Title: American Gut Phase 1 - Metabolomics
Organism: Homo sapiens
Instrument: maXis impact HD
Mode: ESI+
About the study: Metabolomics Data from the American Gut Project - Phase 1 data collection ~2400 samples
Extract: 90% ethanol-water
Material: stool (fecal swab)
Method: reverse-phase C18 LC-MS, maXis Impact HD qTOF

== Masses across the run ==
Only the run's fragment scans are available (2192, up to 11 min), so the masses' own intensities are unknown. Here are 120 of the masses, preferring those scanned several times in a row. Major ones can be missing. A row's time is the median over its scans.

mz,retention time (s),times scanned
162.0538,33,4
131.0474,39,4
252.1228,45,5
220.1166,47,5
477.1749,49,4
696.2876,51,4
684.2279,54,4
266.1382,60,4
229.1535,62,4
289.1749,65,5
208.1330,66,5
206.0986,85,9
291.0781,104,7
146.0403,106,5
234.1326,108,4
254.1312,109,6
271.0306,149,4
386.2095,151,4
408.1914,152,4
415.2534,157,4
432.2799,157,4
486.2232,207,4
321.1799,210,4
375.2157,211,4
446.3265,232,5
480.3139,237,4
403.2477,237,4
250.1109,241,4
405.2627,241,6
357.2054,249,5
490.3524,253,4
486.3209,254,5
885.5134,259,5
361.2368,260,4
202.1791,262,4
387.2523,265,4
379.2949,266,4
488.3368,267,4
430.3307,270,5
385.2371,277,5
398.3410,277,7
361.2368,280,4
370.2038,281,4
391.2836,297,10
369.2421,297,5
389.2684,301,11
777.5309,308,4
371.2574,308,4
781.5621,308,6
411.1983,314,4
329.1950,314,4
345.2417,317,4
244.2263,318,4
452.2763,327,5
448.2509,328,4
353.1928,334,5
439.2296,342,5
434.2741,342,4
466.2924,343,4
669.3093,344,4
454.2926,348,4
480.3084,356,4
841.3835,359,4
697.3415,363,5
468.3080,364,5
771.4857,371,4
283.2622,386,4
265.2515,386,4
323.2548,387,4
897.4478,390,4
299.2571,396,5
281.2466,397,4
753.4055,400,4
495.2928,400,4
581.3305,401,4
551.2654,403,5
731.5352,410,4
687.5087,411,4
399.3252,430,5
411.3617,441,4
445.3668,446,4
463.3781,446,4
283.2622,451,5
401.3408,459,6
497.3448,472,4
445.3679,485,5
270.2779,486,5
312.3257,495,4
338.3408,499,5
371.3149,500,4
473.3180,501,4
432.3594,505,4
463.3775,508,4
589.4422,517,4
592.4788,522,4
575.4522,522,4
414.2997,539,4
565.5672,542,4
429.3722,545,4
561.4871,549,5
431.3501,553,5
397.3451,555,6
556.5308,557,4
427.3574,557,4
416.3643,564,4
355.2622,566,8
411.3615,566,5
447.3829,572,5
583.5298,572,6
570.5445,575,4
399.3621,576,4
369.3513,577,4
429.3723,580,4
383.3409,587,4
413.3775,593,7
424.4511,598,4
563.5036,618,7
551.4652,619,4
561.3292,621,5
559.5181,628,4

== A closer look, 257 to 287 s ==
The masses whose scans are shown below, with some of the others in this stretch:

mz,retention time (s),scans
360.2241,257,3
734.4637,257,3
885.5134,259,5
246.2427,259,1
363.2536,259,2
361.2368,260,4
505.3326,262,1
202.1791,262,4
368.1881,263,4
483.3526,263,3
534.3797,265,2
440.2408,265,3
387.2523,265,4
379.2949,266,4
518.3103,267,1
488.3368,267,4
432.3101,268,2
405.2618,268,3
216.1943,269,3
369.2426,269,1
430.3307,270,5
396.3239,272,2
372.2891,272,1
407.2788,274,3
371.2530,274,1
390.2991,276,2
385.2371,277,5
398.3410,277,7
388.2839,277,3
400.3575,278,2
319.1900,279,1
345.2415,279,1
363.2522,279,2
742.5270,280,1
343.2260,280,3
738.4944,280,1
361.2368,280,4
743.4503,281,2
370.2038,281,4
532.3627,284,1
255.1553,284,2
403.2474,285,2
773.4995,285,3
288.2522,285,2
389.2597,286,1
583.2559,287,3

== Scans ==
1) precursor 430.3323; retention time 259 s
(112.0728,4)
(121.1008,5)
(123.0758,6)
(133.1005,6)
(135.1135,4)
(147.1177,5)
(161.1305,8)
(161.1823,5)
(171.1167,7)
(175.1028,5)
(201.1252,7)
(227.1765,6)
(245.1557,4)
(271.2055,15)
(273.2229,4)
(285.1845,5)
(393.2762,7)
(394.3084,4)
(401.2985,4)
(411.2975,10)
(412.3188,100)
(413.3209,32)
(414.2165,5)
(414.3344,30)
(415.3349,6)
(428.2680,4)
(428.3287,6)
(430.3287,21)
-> Assigned ions: 412.3188 C27H42NO2+, 271.2055 C19H27O+. Composition C27H44NO3+; not identified further. Estimated probability 0.92.

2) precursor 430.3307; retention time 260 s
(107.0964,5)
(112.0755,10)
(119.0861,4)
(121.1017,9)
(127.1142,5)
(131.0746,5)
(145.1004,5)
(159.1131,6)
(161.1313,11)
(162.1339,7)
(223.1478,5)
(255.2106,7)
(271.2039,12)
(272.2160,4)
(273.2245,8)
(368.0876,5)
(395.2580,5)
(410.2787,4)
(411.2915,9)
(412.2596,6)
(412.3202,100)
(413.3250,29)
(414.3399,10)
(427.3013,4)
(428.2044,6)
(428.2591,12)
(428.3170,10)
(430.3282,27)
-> Peaks explained: 412.3202 C27H42NO2+, 271.2039 C19H27O+, 255.2106 C19H27+, 161.1313 C12H17+, 145.1004 C11H13+, 112.0755 C6H10NO+. Composition C27H44NO3+; not identified further. Estimated probability 0.98.

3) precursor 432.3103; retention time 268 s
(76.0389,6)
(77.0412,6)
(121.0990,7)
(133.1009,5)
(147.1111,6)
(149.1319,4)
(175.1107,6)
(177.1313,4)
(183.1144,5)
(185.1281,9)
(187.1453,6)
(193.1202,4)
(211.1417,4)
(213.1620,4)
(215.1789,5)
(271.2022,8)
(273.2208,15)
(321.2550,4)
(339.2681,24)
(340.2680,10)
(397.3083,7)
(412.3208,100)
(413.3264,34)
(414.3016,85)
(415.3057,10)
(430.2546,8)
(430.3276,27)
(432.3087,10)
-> Assigned product ions: 339.2681 C24H35O+, 273.2208 C19H29O+, 271.2022 C19H27O+, 121.0990 C9H13+. Ion formula probably C26H42NO4+. Much of the strong signal is not assigned to this ion.

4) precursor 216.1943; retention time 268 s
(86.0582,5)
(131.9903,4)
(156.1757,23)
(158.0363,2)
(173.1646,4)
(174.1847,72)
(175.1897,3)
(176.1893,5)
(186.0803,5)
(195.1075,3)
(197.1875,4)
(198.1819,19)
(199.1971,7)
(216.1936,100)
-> Precursor loses H2O to 198.1819. Likely formula C12H25NO2 ([M+H]+, ion C12H26NO2+). A better scan would help confirm this. Estimated probability 0.90.
Structure candidates for C12H25NO2 [M+H]+, most likely first:
CC(=O)NCCCCCCCCCCO (in silico), p=0.09
CCCCCCCCN(CCO)C(C)=O (in silico), p=0.05
not listed, p=0.86

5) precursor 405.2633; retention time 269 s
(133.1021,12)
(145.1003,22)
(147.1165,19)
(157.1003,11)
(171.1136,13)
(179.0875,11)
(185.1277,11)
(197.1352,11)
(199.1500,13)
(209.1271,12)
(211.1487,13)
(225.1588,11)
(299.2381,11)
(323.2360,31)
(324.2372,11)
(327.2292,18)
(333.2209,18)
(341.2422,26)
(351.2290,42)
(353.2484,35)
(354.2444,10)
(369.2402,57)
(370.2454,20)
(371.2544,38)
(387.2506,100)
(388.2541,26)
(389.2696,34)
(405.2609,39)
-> Precursor loses H2O to 387.2506, 2 H2O to 369.2402, 3 H2O to 351.2290. Fragment formulas: 387.2506 C24H35O4+, 369.2402 C24H33O3+, 351.2290 C24H31O2+, 323.2360 C23H31O+. Likely formula C24H36O5 ([M+H]+, ion C24H37O5+). Estimated probability 0.72. Class: Steroids and steroid derivatives.
Structure candidates for C24H36O5 [M+H]+, most likely first:
3alpha-Hydroxy-1,7-dioxo-5beta-cholan-24-oic Acid, CC(CCC(=O)O)C1CCC2C3C(=O)CC4CC(O)CC(=O)C4(C)C3CCC12C, p=0.05
CC(CCC(=O)O)C1CCC2C3C(=O)C(O)C4CC(=O)CCC4(C)C3CCC12C, p=0.05
not listed, p=0.90

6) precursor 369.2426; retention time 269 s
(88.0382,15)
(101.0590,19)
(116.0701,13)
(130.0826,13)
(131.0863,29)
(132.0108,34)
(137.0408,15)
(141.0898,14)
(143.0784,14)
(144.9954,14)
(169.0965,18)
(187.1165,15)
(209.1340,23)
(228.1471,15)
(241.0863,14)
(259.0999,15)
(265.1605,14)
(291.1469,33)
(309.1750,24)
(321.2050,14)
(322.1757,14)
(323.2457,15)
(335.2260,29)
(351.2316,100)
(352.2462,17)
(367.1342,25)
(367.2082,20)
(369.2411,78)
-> Precursor loses H2O to 351.2316. Ion formula probably C24H33O3+. A better scan would help confirm this.

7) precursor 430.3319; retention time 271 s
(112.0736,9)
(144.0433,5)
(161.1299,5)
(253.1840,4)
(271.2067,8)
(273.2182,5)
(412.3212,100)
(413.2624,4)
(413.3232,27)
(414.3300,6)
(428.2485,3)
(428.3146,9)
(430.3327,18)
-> Precursor loses H2O to 412.3212. Composition C27H44NO3+; not identified further. A better scan would help confirm this.

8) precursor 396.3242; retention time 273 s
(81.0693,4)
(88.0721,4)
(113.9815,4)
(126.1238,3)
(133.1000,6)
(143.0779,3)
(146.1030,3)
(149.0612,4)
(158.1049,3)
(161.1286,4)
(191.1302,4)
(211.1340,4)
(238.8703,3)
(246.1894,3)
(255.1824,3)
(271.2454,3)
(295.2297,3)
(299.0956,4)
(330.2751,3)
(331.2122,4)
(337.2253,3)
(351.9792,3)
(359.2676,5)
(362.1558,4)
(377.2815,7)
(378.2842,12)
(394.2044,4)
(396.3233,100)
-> Small ions: 133.1000 C10H13+, 81.0693 C6H9+.

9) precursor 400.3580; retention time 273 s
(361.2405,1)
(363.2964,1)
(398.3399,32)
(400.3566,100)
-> Composition C27H46NO+; not identified further. A better scan would help confirm this.

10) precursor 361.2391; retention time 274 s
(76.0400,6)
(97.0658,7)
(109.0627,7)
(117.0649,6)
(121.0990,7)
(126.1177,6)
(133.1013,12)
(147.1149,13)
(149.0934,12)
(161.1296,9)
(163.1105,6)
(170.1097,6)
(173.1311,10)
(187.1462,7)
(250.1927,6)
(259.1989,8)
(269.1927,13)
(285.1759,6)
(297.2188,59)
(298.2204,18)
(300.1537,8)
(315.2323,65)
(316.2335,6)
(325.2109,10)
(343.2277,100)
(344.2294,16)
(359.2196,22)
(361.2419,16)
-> Precursor loses H2O to 343.2277, CH2O2 to 315.2323. Composition C22H33O4+; not identified further. A better scan would help confirm this.

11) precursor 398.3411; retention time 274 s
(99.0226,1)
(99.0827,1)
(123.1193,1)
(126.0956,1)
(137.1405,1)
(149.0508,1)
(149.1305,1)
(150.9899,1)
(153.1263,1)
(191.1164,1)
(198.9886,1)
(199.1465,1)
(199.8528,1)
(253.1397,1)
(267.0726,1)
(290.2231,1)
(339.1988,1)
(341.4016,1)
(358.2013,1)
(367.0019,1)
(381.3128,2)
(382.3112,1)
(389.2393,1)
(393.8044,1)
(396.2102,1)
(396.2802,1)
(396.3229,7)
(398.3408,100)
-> Precursor loses NH3 to 381.3128. Fragment formulas: 381.3128 C27H41O+, 153.1263 C10H17O+. Ion formula probably C27H44NO+.

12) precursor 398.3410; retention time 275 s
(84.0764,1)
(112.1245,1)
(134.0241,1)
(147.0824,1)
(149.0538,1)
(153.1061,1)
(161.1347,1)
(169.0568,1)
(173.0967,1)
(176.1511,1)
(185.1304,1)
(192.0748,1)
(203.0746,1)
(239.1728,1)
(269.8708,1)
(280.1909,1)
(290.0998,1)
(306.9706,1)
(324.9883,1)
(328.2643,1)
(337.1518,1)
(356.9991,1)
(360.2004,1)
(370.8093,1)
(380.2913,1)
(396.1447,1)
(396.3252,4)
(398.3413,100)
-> Ion formula probably C27H44NO+.

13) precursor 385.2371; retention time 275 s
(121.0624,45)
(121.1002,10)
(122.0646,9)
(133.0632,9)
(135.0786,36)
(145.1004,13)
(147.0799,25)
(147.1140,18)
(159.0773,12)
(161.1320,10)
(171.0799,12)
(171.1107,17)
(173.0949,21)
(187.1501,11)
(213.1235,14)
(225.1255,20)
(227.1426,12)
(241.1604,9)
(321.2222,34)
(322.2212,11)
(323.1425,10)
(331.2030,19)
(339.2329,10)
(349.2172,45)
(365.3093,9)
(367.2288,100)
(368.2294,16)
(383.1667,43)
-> Precursor loses 3 H2O to 331.2030. Composition C24H33O4+; not identified further. A better scan would help confirm this.

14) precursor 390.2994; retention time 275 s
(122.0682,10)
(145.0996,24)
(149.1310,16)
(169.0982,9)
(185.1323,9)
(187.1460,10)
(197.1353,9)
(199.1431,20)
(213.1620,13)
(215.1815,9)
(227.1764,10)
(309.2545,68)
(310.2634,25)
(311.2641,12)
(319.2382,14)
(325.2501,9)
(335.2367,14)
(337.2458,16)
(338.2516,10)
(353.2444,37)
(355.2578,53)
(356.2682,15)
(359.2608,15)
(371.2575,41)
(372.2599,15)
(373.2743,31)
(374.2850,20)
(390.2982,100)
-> Assigned ions: 355.2578 C24H35O2+, 309.2545 C23H33+. Composition C24H40NO3+; not identified further.

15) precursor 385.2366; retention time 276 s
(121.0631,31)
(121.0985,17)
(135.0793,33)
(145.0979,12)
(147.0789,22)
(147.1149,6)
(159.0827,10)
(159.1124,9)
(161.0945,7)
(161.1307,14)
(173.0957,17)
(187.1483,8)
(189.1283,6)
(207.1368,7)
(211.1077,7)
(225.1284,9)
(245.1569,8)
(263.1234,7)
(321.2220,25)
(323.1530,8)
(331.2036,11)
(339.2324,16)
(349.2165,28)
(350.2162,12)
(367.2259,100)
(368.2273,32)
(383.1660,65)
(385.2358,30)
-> Precursor loses H2O to 367.2259, 3 H2O to 331.2036. Composition C24H33O4+; not identified further. A better scan would help confirm this. Estimated probability 0.97.

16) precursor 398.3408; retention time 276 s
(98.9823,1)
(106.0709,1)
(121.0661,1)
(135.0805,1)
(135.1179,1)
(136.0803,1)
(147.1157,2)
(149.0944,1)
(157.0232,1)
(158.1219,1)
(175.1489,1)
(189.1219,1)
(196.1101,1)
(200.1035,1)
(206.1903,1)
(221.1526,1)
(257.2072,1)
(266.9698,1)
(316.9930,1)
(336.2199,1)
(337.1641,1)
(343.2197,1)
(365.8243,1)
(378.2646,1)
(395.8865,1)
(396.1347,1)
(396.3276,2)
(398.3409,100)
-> Assigned ions: 147.1157 C11H15+, 135.0805 C9H11O+. Ion formula probably C27H44NO+.

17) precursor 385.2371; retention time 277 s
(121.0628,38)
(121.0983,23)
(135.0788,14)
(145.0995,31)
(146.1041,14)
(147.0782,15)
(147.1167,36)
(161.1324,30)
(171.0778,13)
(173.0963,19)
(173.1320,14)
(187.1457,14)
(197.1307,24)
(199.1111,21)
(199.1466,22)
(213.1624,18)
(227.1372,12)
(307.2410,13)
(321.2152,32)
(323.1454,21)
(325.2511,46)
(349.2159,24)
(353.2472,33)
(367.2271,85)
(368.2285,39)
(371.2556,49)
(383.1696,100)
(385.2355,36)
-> Precursor loses 2 H2O to 349.2159. Composition C24H33O4+; not identified further.

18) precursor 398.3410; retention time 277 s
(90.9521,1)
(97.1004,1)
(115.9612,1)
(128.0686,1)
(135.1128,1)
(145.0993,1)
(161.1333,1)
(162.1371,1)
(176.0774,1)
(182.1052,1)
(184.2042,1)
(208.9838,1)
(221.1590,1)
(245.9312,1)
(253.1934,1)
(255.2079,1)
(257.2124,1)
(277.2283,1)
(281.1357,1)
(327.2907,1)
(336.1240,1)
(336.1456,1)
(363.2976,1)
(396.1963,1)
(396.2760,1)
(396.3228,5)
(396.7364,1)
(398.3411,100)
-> Fragments: 255.2079 C19H27+, 184.2042 C12H26N+, 97.1004 C7H13+. Ion formula probably C27H44NO+.

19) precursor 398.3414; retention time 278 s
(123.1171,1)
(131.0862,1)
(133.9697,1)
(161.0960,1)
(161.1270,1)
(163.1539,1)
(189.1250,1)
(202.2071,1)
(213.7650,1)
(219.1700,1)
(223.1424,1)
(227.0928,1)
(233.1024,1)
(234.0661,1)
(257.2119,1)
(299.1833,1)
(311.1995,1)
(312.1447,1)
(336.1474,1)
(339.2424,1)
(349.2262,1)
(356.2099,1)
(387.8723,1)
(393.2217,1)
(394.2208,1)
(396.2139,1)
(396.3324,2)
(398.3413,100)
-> Ion formula probably C27H44NO+. A better scan would help confirm this.

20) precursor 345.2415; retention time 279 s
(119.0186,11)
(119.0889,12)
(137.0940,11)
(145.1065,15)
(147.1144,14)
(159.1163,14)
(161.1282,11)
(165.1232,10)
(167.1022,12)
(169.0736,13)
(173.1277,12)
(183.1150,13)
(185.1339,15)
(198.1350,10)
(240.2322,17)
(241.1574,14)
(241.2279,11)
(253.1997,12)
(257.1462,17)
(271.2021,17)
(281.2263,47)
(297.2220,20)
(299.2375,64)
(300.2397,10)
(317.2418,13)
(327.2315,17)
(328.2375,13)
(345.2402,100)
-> Fragment formulas: 327.2315 C22H31O2+, 281.2263 C21H29+, 271.2021 C19H27O+, 241.1574 C17H21O+, 159.1163 C12H15+, 147.1144 C11H15+. Composition C22H33O3+; not identified further.

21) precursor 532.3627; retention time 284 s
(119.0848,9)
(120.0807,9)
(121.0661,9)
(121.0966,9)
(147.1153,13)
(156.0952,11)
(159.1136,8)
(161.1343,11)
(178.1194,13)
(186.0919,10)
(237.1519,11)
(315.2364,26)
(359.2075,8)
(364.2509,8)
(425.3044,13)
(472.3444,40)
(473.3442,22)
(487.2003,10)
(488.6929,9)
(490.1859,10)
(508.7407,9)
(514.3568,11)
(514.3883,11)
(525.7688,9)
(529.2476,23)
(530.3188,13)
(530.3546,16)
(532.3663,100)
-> Small ions: 147.1153 C11H15+, 120.0807 C8H10N+, 119.0848 C9H11+. Commonly read as 120.0807 (phenylalanine immonium), though other structures fit.

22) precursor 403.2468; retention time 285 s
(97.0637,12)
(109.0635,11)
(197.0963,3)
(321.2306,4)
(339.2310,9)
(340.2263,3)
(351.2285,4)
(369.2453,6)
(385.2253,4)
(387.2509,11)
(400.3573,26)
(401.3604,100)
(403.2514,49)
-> Assigned product ions: 109.0635 C7H9O+, 97.0637 C6H9O+. Ion formula probably C24H35O5+. Much of the strong signal is not assigned to this ion.

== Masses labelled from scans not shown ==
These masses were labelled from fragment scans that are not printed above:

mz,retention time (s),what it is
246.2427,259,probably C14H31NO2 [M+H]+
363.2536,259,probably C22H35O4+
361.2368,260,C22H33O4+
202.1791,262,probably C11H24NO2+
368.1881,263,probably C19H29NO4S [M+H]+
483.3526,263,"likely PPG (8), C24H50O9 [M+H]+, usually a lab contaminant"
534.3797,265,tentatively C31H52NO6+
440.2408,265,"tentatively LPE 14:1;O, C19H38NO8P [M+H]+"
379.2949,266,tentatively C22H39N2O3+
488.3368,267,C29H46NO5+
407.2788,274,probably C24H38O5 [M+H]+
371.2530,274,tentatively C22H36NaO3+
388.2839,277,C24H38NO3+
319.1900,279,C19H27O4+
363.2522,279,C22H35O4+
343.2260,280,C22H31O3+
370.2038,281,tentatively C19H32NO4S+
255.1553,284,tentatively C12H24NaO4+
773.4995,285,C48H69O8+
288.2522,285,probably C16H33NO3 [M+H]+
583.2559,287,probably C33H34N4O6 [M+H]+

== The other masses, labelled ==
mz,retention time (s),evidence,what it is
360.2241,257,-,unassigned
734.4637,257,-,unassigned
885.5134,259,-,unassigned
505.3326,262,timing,"probably [M+Na]+ of the molecule that gives 483.3526 (likely PPG (8)), usually a lab contaminant"
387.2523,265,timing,probably [M+H-H2O]+ of the molecule that gives 405.2618 (C24H36O5)
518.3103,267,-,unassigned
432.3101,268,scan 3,tentatively C26H42NO4+ (the spectrum may be mixed)
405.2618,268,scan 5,probably C24H36O5 [M+H]+
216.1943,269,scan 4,probably C12H25NO2 [M+H]+
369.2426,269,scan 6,tentatively C24H33O3+
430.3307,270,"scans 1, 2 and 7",C27H44NO3+
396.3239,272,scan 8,unassigned
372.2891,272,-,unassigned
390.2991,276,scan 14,probably C24H40NO3+
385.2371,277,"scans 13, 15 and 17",probably C24H33O4+
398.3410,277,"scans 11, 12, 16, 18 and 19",tentatively C27H44NO+
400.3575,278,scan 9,probably C27H46NO+
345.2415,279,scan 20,probably C22H33O3+
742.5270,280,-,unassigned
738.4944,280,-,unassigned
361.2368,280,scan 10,probably C22H33O4+
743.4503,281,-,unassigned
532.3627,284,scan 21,unassigned
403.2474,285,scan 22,tentatively C24H35O5+ (the spectrum may be mixed)
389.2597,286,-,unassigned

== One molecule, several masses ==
- At 263 s, 2 masses probably come from one molecule, likely PPG (8) (C24H50O9), usually a lab contaminant: 483.3526 [M+H]+ and 505.3326 [M+Na]+.
- At 268 s, 2 masses probably come from one molecule, C24H36O5: 405.2618 [M+H]+ and 387.2523 [M+H-H2O]+.